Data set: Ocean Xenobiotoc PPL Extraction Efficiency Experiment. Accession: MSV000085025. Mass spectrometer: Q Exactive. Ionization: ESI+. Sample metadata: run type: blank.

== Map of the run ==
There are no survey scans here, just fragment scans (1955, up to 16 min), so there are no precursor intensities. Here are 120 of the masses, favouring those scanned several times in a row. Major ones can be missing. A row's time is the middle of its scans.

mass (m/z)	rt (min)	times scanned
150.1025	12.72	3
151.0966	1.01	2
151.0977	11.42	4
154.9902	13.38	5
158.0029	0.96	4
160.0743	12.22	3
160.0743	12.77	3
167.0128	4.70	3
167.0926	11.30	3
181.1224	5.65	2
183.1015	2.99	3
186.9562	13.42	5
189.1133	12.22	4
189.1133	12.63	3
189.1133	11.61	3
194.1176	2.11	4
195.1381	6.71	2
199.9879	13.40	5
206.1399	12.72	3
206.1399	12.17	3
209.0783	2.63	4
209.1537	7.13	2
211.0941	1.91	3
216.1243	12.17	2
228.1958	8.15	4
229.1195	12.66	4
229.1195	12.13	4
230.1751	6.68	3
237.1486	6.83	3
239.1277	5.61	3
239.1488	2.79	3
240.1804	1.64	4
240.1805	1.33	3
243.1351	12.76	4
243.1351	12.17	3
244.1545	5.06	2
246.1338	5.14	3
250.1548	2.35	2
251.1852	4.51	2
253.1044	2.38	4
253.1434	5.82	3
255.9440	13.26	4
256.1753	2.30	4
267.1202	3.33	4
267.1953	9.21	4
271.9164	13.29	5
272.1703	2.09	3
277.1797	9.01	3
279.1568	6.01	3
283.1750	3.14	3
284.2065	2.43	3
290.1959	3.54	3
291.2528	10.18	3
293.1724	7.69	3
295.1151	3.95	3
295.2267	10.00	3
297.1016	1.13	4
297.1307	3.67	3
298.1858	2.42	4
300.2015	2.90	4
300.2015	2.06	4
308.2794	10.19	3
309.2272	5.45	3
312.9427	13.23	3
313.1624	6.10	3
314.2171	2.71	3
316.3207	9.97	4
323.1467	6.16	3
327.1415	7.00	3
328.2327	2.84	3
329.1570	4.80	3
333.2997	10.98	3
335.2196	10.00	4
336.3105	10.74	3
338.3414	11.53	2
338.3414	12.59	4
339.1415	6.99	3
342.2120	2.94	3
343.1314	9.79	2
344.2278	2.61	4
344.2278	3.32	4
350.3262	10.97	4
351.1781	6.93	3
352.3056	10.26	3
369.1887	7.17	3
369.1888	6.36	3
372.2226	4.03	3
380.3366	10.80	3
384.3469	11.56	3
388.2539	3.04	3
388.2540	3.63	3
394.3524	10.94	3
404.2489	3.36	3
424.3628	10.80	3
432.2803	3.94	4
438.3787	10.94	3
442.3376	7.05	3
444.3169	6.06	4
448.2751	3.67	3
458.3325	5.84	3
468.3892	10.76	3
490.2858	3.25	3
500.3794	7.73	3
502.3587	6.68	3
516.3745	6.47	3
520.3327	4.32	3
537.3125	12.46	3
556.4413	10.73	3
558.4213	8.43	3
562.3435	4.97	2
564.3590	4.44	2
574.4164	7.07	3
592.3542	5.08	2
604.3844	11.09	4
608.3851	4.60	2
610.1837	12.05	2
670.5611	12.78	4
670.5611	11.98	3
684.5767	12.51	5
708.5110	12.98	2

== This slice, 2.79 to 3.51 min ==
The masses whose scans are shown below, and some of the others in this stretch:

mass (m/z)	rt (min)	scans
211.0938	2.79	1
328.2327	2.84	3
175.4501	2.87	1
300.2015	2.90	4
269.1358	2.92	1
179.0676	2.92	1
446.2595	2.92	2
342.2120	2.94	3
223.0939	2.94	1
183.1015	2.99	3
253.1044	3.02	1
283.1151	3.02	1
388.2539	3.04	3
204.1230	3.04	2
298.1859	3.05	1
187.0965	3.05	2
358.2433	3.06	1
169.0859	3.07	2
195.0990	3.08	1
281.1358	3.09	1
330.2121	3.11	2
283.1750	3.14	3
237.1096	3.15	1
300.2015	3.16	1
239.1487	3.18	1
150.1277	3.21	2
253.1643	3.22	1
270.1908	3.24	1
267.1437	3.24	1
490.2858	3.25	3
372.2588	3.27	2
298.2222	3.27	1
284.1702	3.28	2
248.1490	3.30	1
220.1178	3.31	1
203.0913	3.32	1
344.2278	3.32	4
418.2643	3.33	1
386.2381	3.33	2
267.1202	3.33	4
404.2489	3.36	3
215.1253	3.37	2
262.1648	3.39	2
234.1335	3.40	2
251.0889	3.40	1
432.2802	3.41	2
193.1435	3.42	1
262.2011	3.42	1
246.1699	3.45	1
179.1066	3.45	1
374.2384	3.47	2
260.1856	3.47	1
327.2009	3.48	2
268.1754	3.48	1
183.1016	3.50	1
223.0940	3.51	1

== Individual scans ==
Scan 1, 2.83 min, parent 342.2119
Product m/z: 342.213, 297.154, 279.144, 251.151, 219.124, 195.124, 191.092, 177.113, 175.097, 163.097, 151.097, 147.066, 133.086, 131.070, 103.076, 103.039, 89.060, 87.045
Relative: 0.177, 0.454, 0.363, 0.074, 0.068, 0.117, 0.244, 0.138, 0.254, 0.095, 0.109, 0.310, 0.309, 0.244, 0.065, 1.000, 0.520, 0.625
Tentatively CCOC(=O)COCCOCCOCCOCCOCCO or a related isomer (C14H28O8, [M+NH4]+).
Annotated peaks:
- m/z 87.045 C4H7O2+
- m/z 89.060 C4H9O2+
- m/z 103.039 C4H7O3+
- m/z 103.076 C5H11O2+
- m/z 131.070 C6H11O3+
- m/z 133.086 C6H13O3+
- m/z 147.066 C6H11O4+
- m/z 151.097 C6H15O4+ loss of C8H17NO4
- m/z 163.097 C7H15O4+ loss of C7H17NO4
- m/z 175.097 C8H15O4+
- m/z 177.113 C8H17O4+ loss of C6H15NO4
- m/z 195.124 C8H19O5+ loss of C6H13NO3
- m/z 279.144 C12H23O7+
- m/z 297.154 C12H25O8+ loss of C2H7N
- m/z 342.213 C14H32NO8+ precursor
Chance of each structure for C14H28O8 [M+NH4]+:
- CCOC(=O)COCCOCCOCCOCCOCCO (0.42)
- none of these (0.58)

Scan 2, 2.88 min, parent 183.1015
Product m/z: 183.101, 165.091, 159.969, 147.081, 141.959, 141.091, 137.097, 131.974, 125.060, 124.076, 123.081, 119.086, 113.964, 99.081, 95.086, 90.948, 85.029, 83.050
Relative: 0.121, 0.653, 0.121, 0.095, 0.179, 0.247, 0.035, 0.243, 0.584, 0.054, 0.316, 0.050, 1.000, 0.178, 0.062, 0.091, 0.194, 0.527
Ion C10H15O3+, likely [M+H]+ of C10H14O3; structure open.
Annotated peaks:
- m/z 83.050 C5H7O+ loss of C5H8O2
- m/z 85.029 C4H5O2+ loss of C6H10O
- m/z 95.086 C7H11+ loss of C3H4O3
- m/z 99.081 C6H11O+ loss of C4H4O2
- m/z 119.086 C9H11+ loss of CH2O2 + H2O
- m/z 125.060 C7H9O2+ loss of C3H6O
- m/z 141.091 C8H13O2+ loss of C2H2O
- m/z 147.081 C10H11O+ loss of 2 H2O
- m/z 165.091 C10H13O2+ loss of H2O
- m/z 183.101 C10H15O3+ precursor

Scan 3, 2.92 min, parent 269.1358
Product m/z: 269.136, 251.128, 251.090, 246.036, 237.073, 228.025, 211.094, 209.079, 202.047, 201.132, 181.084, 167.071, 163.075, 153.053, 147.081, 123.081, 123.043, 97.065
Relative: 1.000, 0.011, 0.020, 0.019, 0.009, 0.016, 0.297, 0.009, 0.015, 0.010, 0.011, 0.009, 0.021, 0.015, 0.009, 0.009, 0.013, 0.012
Ion C12H22NaO5+, likely [M+Na]+ of C12H22O5; structure open. Likely class: Organooxygen compounds.
Annotated peaks:
- m/z 97.065 C6H9O+ loss of C6H13NaO4
- m/z 123.043 C5H8NaO2+ loss of C7H14O3
- m/z 153.053 C6H10NaO3+ loss of C6H12O2
- m/z 211.094 C9H16NaO4+ loss of C3H6O
- m/z 269.136 C12H22NaO5+ precursor

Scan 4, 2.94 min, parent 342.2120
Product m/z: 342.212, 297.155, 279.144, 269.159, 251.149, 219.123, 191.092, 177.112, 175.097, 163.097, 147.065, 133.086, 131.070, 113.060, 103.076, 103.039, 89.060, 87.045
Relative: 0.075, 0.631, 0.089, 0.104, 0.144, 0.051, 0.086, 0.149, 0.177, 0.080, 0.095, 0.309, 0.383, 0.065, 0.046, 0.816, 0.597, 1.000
Tentatively CCOC(=O)COCCOCCOCCOCCOCCO or a related isomer (C14H28O8, [M+NH4]+).
Annotated peaks:
- m/z 87.045 C4H7O2+
- m/z 89.060 C4H9O2+
- m/z 103.039 C4H7O3+
- m/z 103.076 C5H11O2+
- m/z 113.060 C6H9O2+
- m/z 131.070 C6H11O3+
- m/z 133.086 C6H13O3+
- m/z 147.065 C6H11O4+
- m/z 163.097 C7H15O4+ loss of C7H17NO4
- m/z 175.097 C8H15O4+
- m/z 177.112 C8H17O4+ loss of C6H15NO4
- m/z 251.149 C11H23O6+ loss of C3H9NO2
- m/z 279.144 C12H23O7+
- m/z 297.155 C12H25O8+ loss of C2H7N
- m/z 342.212 C14H32NO8+ precursor
Chance of each structure for C14H28O8 [M+NH4]+:
- CCOC(=O)COCCOCCOCCOCCOCCO (0.42)
- none of these (0.58)

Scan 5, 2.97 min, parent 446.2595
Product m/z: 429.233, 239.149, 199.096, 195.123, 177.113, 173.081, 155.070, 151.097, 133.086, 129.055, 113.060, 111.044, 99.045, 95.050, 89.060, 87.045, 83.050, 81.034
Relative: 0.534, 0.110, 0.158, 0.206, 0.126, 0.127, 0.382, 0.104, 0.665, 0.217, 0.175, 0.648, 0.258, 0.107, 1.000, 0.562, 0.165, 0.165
Ion C18H40NO11+, likely [M+NH4]+ of C18H36O11; structure open. Likely class: Organooxygen compounds.
Annotated peaks:
- m/z 81.034 C5H5O+
- m/z 83.050 C5H7O+
- m/z 87.045 C4H7O2+
- m/z 89.060 C4H9O2+
- m/z 95.050 C6H7O+
- m/z 99.045 C5H7O2+
- m/z 111.044 C6H7O2+
- m/z 113.060 C6H9O2+
- m/z 129.055 C6H9O3+
- m/z 133.086 C6H13O3+
- m/z 151.097 C6H15O4+
- m/z 155.070 C8H11O3+
- m/z 173.081 C8H13O4+
- m/z 177.113 C8H17O4+
- m/z 195.123 C8H19O5+
- m/z 199.096 C10H15O4+
- m/z 239.149 C10H23O6+
- m/z 429.233 C18H37O11+ loss of NH3

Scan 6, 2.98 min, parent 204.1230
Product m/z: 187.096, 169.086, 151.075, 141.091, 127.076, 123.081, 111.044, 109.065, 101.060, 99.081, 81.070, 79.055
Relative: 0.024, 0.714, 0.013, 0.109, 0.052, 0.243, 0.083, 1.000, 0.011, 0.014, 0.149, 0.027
Ion formula C9H18NO4+; adduct and structure open. Likely class: Lactones.
Annotated peaks:
- m/z 81.070 C6H9+ loss of C3H9NO4
- m/z 109.065 C7H9O+
- m/z 111.044 C6H7O2+
- m/z 127.076 C7H11O2+ loss of C2H7NO2
- m/z 141.091 C8H13O2+ loss of CH5NO2
- m/z 169.086 C9H13O3+ loss of H2O + NH3

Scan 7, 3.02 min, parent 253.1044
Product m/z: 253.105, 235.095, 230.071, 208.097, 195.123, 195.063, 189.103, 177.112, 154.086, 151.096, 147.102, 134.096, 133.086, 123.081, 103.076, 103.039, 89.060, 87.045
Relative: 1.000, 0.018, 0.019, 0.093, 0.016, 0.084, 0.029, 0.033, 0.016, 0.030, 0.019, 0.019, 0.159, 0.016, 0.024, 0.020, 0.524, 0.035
Ion formula probably C11H18NaO5+.
Annotated peaks:
- m/z 87.045 C4H7O2+ loss of C7H11NaO3
- m/z 89.060 C4H9O2+ loss of C7H9NaO3
- m/z 103.076 C5H11O2+ loss of C6H7NaO3
- m/z 133.086 C6H13O3+ loss of C5H5NaO2
- m/z 151.096 C6H15O4+ loss of C5H3NaO
- m/z 177.112 C8H17O4+ loss of C3HNaO
- m/z 195.063 C8H12NaO4+ loss of C3H6O
- m/z 253.105 C11H18NaO5+ precursor

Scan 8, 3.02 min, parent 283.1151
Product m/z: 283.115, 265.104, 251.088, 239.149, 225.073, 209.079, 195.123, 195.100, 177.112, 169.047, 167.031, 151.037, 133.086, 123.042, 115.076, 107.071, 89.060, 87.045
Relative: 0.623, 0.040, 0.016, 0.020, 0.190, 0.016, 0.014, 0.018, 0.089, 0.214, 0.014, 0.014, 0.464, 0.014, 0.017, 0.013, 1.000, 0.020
Ion formula probably C12H20NaO6+.
Annotated peaks:
- m/z 89.060 C4H9O2+ loss of C8H11NaO4
- m/z 133.086 C6H13O3+ loss of C6H7NaO3
- m/z 169.047 C6H10NaO4+ loss of C6H10O2
- m/z 177.112 C8H17O4+ loss of C4H3NaO2
- m/z 225.073 C9H14NaO5+ loss of C3H6O
- m/z 283.115 C12H20NaO6+ precursor

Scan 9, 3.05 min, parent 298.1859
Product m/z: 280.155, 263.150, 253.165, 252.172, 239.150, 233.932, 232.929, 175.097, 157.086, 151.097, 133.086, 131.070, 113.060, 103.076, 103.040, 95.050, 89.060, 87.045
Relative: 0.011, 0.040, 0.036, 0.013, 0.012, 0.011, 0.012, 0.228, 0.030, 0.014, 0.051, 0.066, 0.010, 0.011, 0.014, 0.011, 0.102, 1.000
Ion C12H28NO7+, likely [M+NH4]+ of C12H24O7; structure open.
Annotated peaks:
- m/z 87.045 C4H7O2+
- m/z 89.060 C4H9O2+
- m/z 131.070 C6H11O3+
- m/z 133.086 C6H13O3+ loss of C6H15NO4
- m/z 263.150 C12H23O6+ loss of H2O + NH3
Chance of each structure for C12H24O7 [M+NH4]+:
- O=CCOCCOCCOCCOCCOCCO (0.19)
- 1,4,7,10,13,16-hexaoxacyclooctadecan-2-ol, OC1COCCOCCOCCOCCOCCO1 (0.06)
- none of these (0.75)

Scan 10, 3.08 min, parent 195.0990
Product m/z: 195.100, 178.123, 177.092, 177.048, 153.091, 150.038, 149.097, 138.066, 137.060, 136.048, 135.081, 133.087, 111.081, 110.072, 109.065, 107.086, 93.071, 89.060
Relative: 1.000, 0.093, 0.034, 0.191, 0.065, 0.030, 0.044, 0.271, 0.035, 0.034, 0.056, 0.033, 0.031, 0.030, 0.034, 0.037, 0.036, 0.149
Ion formula probably C9H16NaO3+.
Annotated peaks:
- m/z 89.060 C4H9O2+ loss of C5H7NaO
- m/z 93.071 C7H9+
- m/z 107.086 C8H11+
- m/z 109.065 C7H9O+
- m/z 111.081 C7H11O+ loss of C2H5NaO2
- m/z 133.087 C6H13O3+ loss of C3H3Na
- m/z 135.081 C9H11O+
- m/z 153.091 C9H13O2+
- m/z 195.100 C9H16NaO3+ precursor

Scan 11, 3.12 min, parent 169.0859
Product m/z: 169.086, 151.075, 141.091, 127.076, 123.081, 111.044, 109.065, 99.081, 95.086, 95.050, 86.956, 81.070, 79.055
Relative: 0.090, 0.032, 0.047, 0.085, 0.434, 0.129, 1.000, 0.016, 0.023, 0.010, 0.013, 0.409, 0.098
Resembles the [M+H-H2O]+ spectrum of Vanylglycol (COc1cc(C(O)CO)ccc1O, m/z 167.0703); the precursor differs by +H2. Ion formula C9H13O3+. The scaffold is a hypothesis.
Annotated peaks:
- m/z 79.055 C6H7+ loss of C3H6O3
- m/z 81.070 C6H9+ loss of C3H4O3
- m/z 95.050 C6H7O+ loss of C3H6O2
- m/z 109.065 C7H9O+ loss of C2H4O2
- m/z 111.044 C6H7O2+ loss of C3H6O
- m/z 127.076 C7H11O2+ loss of C2H2O
- m/z 151.075 C9H11O2+ loss of H2O
- m/z 169.086 C9H13O3+ precursor

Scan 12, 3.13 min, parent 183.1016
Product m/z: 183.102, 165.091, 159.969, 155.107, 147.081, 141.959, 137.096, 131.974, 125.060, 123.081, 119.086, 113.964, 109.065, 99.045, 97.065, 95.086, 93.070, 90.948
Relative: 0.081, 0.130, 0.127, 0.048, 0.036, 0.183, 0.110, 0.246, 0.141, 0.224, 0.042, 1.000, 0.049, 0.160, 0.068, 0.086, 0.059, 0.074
Ion C10H15O3+, likely [M+H]+ of C10H14O3; structure open. Some main peaks are unassigned, so the spectrum may be mixed.

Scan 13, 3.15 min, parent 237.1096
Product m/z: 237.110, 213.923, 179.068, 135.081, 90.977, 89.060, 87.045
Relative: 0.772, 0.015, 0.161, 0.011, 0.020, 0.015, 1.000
Ion C11H18NaO4+, likely [M+Na]+ of C11H18O4; structure open.
Annotated peaks:
- m/z 87.045 C4H7O2+ loss of C7H11NaO2
- m/z 179.068 C8H12NaO3+ loss of C3H6O
- m/z 237.110 C11H18NaO4+ precursor

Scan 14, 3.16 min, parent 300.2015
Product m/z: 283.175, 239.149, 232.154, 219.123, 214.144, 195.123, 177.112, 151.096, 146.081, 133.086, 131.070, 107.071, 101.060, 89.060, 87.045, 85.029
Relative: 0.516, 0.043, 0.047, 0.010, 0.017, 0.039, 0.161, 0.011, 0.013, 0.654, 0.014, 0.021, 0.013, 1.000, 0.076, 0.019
[M+NH4]+ of C12H26O7: Hexaethylene glycol, OCCOCCOCCOCCOCCOCCO. Likely class: Organooxygen compounds.
Annotated peaks:
- m/z 87.045 C4H7O2+
- m/z 89.060 C4H9O2+ from *CCOCCO
- m/z 133.086 C6H13O3+ from *CCOCCOCCO
- m/z 232.154 C11H22NO4+
- m/z 239.149 C10H23O6+ from *OCCOCCOCCOCCOCCO
- m/z 283.175 C12H27O7+ loss of NH3
Chance of each structure for C12H26O7 [M+NH4]+:
- Hexaethylene glycol, OCCOCCOCCOCCOCCOCCO (0.94)
- none of these (0.06)

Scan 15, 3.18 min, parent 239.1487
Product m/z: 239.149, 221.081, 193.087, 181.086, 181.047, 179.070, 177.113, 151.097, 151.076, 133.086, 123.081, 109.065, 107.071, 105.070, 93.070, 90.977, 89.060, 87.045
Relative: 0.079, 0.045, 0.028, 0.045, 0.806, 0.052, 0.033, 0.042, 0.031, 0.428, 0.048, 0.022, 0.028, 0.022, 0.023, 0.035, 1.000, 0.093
Tentatively pentaethylene glycol, OCCOCCOCCOCCOCCO or a related isomer (C10H22O6, [M+H]+). Likely class: Organooxygen compounds.
Annotated peaks:
- m/z 87.045 C4H7O2+
- m/z 89.060 C4H9O2+ loss of C6H14O4
- m/z 133.086 C6H13O3+ loss of C4H10O3
- m/z 151.097 C6H15O4+ loss of C4H8O2
- m/z 239.149 C10H23O6+ precursor
Chance of each structure for C10H22O6 [M+H]+:
- pentaethylene glycol, OCCOCCOCCOCCOCCO (0.43)
- none of these (0.57)

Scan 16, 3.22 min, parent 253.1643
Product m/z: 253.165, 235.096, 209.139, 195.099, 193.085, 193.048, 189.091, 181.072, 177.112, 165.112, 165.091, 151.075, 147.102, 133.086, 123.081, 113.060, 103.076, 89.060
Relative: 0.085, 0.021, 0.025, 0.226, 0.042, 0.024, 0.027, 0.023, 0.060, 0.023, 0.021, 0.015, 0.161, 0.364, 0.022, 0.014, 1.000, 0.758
[M+H]+ of C11H24O6, probably 2,5,8,11,14-Pentaoxahexadecan-16-ol, COCCOCCOCCOCCOCCO. Likely class: Organooxygen compounds.
Annotated peaks:
- m/z 89.060 C4H9O2+ loss of C7H16O4
- m/z 103.076 C5H11O2+ from *CCOCCOC
- m/z 133.086 C6H13O3+ loss of C5H12O3
- m/z 147.102 C7H15O3+ from *CCOCCOCCOC
- m/z 177.112 C8H17O4+ loss of C3H8O2
- m/z 253.165 C11H25O6+ precursor
Chance of each structure for C11H24O6 [M+H]+:
- 2,5,8,11,14-Pentaoxahexadecan-16-ol, COCCOCCOCCOCCOCCO (0.83)
- none of these (0.17)

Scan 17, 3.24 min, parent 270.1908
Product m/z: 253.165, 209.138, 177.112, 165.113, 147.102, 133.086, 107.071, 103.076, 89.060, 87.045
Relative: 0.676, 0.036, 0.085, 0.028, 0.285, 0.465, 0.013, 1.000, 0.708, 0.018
Appears at about the same time as scan 16, and together they fit one molecule, C11H24O6, as [M+H]+ there and [M+NH4]+ here. [M+NH4]+ of C11H24O6: 2,5,8,11,14-Pentaoxahexadecan-16-ol, COCCOCCOCCOCCOCCO. Likely class: Organooxygen compounds.
Annotated peaks:
- m/z 89.060 C4H9O2+
- m/z 103.076 C5H11O2+ from *CCOCCOC
- m/z 133.086 C6H13O3+
- m/z 147.102 C7H15O3+ from *CCOCCOCCOC
- m/z 177.112 C8H17O4+
- m/z 253.165 C11H25O6+ loss of NH3
Chance of each structure for C11H24O6 [M+NH4]+:
- 2,5,8,11,14-Pentaoxahexadecan-16-ol, COCCOCCOCCOCCOCCO (0.95)
- none of these (0.05)

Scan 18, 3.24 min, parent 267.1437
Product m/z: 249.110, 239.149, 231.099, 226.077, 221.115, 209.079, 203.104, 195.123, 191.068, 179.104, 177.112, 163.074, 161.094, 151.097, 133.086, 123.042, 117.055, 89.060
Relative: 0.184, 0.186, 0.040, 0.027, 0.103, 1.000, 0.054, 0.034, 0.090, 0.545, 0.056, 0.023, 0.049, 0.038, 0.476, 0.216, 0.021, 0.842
Ion formula C11H23O7+; adduct and structure open. A better scan would help confirm this.

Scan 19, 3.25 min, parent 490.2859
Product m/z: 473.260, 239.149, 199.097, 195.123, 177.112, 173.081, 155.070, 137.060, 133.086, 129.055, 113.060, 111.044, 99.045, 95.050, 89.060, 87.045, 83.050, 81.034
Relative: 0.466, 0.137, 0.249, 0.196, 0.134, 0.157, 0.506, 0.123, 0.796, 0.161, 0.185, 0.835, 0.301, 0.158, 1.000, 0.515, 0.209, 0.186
Ion C20H44NO12+, likely [M+NH4]+ of C20H40O12; structure open. Likely class: Organooxygen compounds.
Annotated peaks:
- m/z 81.034 C5H5O+
- m/z 83.050 C5H7O+
- m/z 87.045 C4H7O2+
- m/z 89.060 C4H9O2+
- m/z 95.050 C6H7O+
- m/z 99.045 C5H7O2+
- m/z 111.044 C6H7O2+
- m/z 113.060 C6H9O2+
- m/z 129.055 C6H9O3+
- m/z 133.086 C6H13O3+
- m/z 137.060 C8H9O2+
- m/z 155.070 C8H11O3+
- m/z 173.081 C8H13O4+
- m/z 177.112 C8H17O4+
- m/z 195.123 C8H19O5+
- m/z 199.097 C10H15O4+
- m/z 239.149 C10H23O6+
- m/z 473.260 C20H41O12+ loss of NH3

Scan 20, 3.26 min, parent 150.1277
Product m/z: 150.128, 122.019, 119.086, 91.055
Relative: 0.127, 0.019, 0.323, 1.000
Ion formula C10H16N+; adduct and structure open. Likely class: Benzene and substituted derivatives.
Annotated peaks:
- m/z 91.055 C7H7+ loss of C3H9N
- m/z 119.086 C9H11+ loss of CH5N
- m/z 150.128 C10H16N+ precursor

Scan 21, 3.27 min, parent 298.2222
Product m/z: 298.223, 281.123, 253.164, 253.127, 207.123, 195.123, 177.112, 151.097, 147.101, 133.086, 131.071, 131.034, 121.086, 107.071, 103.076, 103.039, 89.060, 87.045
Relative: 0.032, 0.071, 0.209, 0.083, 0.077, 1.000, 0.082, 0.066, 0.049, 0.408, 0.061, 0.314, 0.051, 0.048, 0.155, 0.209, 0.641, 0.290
Ion formula probably C13H32NO6+.
Annotated peaks:
- m/z 87.045 C4H7O2+
- m/z 89.060 C4H9O2+
- m/z 103.039 C4H7O3+
- m/z 103.076 C5H11O2+
- m/z 107.071 C4H11O3+ loss of C9H21NO3
- m/z 121.086 C5H13O3+ loss of C8H19NO3
- m/z 131.034 C5H7O4+
- m/z 131.071 C6H11O3+
- m/z 133.086 C6H13O3+
- m/z 147.101 C7H15O3+
- m/z 151.097 C6H15O4+ loss of C7H17NO2
- m/z 195.123 C8H19O5+ loss of C5H13NO
- m/z 253.164 C11H25O6+ loss of C2H7N
- m/z 298.223 C13H32NO6+ precursor

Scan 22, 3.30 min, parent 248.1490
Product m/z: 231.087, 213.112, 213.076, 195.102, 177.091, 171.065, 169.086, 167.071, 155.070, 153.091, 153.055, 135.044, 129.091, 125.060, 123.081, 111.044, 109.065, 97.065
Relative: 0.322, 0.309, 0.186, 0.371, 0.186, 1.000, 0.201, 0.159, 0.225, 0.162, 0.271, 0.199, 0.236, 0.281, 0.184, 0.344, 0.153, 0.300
Ion C11H22NO5+, likely [M+NH4]+ of C11H18O5; structure open.
Annotated peaks:
- m/z 97.065 C6H9O+ loss of C5H13NO4
- m/z 109.065 C7H9O+
- m/z 111.044 C6H7O2+
- m/z 125.060 C7H9O2+
- m/z 129.091 C7H13O2+ loss of C4H9NO3
- m/z 135.044 C8H7O2+
- m/z 153.055 C8H9O3+
- m/z 153.091 C9H13O2+
- m/z 155.070 C8H11O3+
- m/z 167.071 C9H11O3+
- m/z 169.086 C9H13O3+
- m/z 171.065 C8H11O4+
- m/z 177.091 C11H13O2+
- m/z 195.102 C11H15O3+ loss of 2 H2O + NH3
- m/z 213.112 C11H17O4+ loss of H2O + NH3

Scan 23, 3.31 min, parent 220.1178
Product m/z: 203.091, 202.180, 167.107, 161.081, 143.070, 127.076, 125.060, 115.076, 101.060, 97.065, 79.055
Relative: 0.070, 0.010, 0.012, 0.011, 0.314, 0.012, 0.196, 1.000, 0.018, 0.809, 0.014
Ion C9H18NO5+, likely [M+NH4]+ of C9H14O5; structure open.
Annotated peaks:
- m/z 97.065 C6H9O+ loss of C3H9NO4
- m/z 115.076 C6H11O2+ loss of C3H7NO3
- m/z 125.060 C7H9O2+
- m/z 143.070 C7H11O3+ loss of C2H7NO2
- m/z 203.091 C9H15O5+ loss of NH3

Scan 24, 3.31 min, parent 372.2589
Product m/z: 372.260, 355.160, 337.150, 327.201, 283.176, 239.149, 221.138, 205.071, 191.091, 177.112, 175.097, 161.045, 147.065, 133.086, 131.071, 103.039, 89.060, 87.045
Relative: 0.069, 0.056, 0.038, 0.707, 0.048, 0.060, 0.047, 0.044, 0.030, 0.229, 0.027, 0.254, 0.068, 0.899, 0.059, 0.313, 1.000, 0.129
Ion C16H38NO8+, likely [M+NH4]+ of C16H34O8; structure open. Likely class: Organooxygen compounds.
Annotated peaks:
- m/z 87.045 C4H7O2+
- m/z 89.060 C4H9O2+
- m/z 103.039 C4H7O3+
- m/z 131.071 C6H11O3+
- m/z 133.086 C6H13O3+
- m/z 147.065 C6H11O4+
- m/z 161.045 C6H9O5+
- m/z 177.112 C8H17O4+
- m/z 239.149 C10H23O6+ loss of C6H15NO2
- m/z 283.176 C12H27O7+ loss of C4H11NO
- m/z 327.201 C14H31O8+ loss of C2H7N
- m/z 372.260 C16H38NO8+ precursor

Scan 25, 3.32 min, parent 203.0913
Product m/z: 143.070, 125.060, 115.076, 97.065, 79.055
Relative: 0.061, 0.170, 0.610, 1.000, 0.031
Elutes with scan 23, and together they fit one molecule, C9H14O5, as [M+NH4]+ there and [M+H]+ here. So this ion is probably C9H15O5+.
Annotated peaks:
- m/z 97.065 C6H9O+ loss of C3H6O4
- m/z 115.076 C6H11O2+ loss of C3H4O3
- m/z 125.060 C7H9O2+ loss of C2H6O3
- m/z 143.070 C7H11O3+ loss of C2H4O2

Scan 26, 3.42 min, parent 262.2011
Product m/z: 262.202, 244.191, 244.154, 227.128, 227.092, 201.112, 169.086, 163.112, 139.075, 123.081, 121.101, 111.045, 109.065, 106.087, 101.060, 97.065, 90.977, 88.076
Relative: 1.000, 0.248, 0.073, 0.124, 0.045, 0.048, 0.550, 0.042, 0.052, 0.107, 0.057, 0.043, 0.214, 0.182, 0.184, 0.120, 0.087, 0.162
Neutral losses: H2O to 244.191. Ranked ion formulas (unconfirmed): C13H28NO4+ 0.89. Top candidate: [M+H]+ of C13H27NO4. Assuming C13H28NO4+: assigned ions: 244.191 C13H26NO3+, 163.112 C11H15O+, 139.075 C8H11O2+, 121.101 C9H13+, 111.045 C6H7O2+, 109.065 C7H9O+, 106.087 C4H12NO2+, 101.060 C5H9O2+, 97.065 C6H9O+, 88.076 C4H10NO+.

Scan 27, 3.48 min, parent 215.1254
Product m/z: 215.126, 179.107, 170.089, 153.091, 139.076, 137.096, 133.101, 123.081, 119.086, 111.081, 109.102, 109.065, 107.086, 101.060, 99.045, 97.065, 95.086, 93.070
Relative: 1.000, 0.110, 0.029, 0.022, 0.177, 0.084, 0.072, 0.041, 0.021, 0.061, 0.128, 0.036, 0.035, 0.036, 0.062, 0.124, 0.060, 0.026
Ion C9H20NaO4+, likely [M+Na]+ of C9H20O4; structure open. Another ion of the same compound would help confirm this.
Annotated peaks:
- m/z 93.070 C7H9+
- m/z 95.086 C7H11+
- m/z 97.065 C6H9O+
- m/z 99.045 C5H7O2+
- m/z 101.060 C5H9O2+
- m/z 107.086 C8H11+
- m/z 109.065 C7H9O+
- m/z 109.102 C8H13+
- m/z 111.081 C7H11O+
- m/z 119.086 C9H11+
- m/z 137.096 C9H13O+
- m/z 215.126 C9H20NaO4+ precursor

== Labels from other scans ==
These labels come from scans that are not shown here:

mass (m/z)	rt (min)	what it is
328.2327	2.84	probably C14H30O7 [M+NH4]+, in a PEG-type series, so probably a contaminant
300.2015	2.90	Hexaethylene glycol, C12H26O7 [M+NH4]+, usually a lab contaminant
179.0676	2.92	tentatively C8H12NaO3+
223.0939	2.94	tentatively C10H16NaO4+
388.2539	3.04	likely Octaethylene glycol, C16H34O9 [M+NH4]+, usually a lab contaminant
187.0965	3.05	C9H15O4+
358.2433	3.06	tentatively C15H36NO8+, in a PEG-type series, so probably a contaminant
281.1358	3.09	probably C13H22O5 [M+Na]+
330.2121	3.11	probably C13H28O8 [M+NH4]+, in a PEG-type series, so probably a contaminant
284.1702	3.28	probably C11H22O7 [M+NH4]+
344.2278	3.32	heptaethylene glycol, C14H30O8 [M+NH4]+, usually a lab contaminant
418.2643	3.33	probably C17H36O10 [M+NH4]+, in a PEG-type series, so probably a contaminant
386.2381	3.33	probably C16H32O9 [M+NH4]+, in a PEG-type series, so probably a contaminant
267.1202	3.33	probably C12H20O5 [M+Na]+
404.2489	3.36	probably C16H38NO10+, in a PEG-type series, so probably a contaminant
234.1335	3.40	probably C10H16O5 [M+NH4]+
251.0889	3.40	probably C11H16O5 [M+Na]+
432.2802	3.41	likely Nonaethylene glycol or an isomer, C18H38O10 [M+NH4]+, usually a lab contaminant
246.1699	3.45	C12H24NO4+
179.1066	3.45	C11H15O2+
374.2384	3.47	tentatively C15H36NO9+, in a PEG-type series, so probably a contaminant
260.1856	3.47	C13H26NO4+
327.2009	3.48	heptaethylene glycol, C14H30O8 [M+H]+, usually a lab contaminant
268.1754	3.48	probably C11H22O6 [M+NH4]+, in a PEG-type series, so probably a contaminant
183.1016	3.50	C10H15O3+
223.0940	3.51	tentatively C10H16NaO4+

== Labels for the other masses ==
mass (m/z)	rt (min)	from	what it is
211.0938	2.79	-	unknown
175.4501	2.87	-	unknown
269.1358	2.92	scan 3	probably C12H22O5 [M+Na]+
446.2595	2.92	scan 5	probably C18H36O11 [M+NH4]+
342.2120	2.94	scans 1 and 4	tentatively CCOC(=O)COCCOCCOCCOCCOCCO or an isomer, C14H28O8 [M+NH4]+, usually a lab contaminant
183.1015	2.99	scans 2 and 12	probably C10H14O3 [M+H]+
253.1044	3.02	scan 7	tentatively C11H18NaO5+
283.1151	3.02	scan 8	tentatively C12H20NaO6+
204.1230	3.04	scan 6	C9H18NO4+
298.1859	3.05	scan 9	probably C12H24O7 [M+NH4]+, in a PEG-type series, so probably a contaminant
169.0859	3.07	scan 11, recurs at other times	C9H13O3+ (perhaps background, or a peak's tail)
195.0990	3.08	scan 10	tentatively C9H16NaO3+
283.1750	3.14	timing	probably [M+H]+ of the molecule that gives 300.2015 (Hexaethylene glycol), usually a lab contaminant
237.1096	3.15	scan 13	probably C11H18O4 [M+Na]+
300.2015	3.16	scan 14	Hexaethylene glycol, C12H26O7 [M+NH4]+, usually a lab contaminant
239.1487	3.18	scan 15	tentatively pentaethylene glycol or an isomer, C10H22O6 [M+H]+, usually a lab contaminant
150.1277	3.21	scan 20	C10H16N+
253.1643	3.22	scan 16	likely 2,5,8,11,14-Pentaoxahexadecan-16-ol, C11H24O6 [M+H]+, usually a lab contaminant
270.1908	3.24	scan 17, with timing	probably [M+NH4]+ of the molecule that gives 253.1643 (likely 2,5,8,11,14-Pentaoxahexadecan-16-ol), usually a lab contaminant
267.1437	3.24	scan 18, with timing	probably [M+H]+ of the molecule that gives 284.1702 (C11H22O7)
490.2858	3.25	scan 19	probably C20H40O12 [M+NH4]+
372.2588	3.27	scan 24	probably C16H34O8 [M+NH4]+, in a PEG-type series, so probably a contaminant
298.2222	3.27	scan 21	tentatively C13H32NO6+
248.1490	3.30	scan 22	probably C11H18O5 [M+NH4]+
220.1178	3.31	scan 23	probably C9H14O5 [M+NH4]+
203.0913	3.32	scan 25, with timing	probably [M+H]+ of the molecule that gives 220.1178 (C9H14O5)
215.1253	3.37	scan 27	probably C9H20O4 [M+Na]+
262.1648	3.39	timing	probably [M+NH4]+ of the molecule that gives 267.1202 (C12H20O5)
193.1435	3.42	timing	probably [M+H]+ of the molecule that gives 215.1253 (C9H20O4)
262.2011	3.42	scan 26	unknown

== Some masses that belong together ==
- At 3.16 min, 2 masses probably come from one molecule, Hexaethylene glycol (C12H26O7), usually a lab contaminant: 300.2015 [M+NH4]+ and 283.1750 [M+H]+.
- At 3.22 min, 2 masses probably come from one molecule, likely 2,5,8,11,14-Pentaoxahexadecan-16-ol (C11H24O6), usually a lab contaminant: 253.1643 [M+H]+ and 270.1908 [M+NH4]+.
- At 3.28 min, 2 masses probably come from one molecule, C11H22O7: 284.1702 [M+NH4]+ and 267.1437 [M+H]+.
- At 3.31 min, 2 masses probably come from one molecule, C9H14O5: 220.1178 [M+NH4]+ and 203.0913 [M+H]+.
- At 3.33 min, 2 masses probably come from one molecule, C12H20O5: 267.1202 [M+Na]+ and 262.1648 [M+NH4]+.
- At 3.37 min, 2 masses probably come from one molecule, C9H20O4: 215.1253 [M+Na]+ and 193.1435 [M+H]+.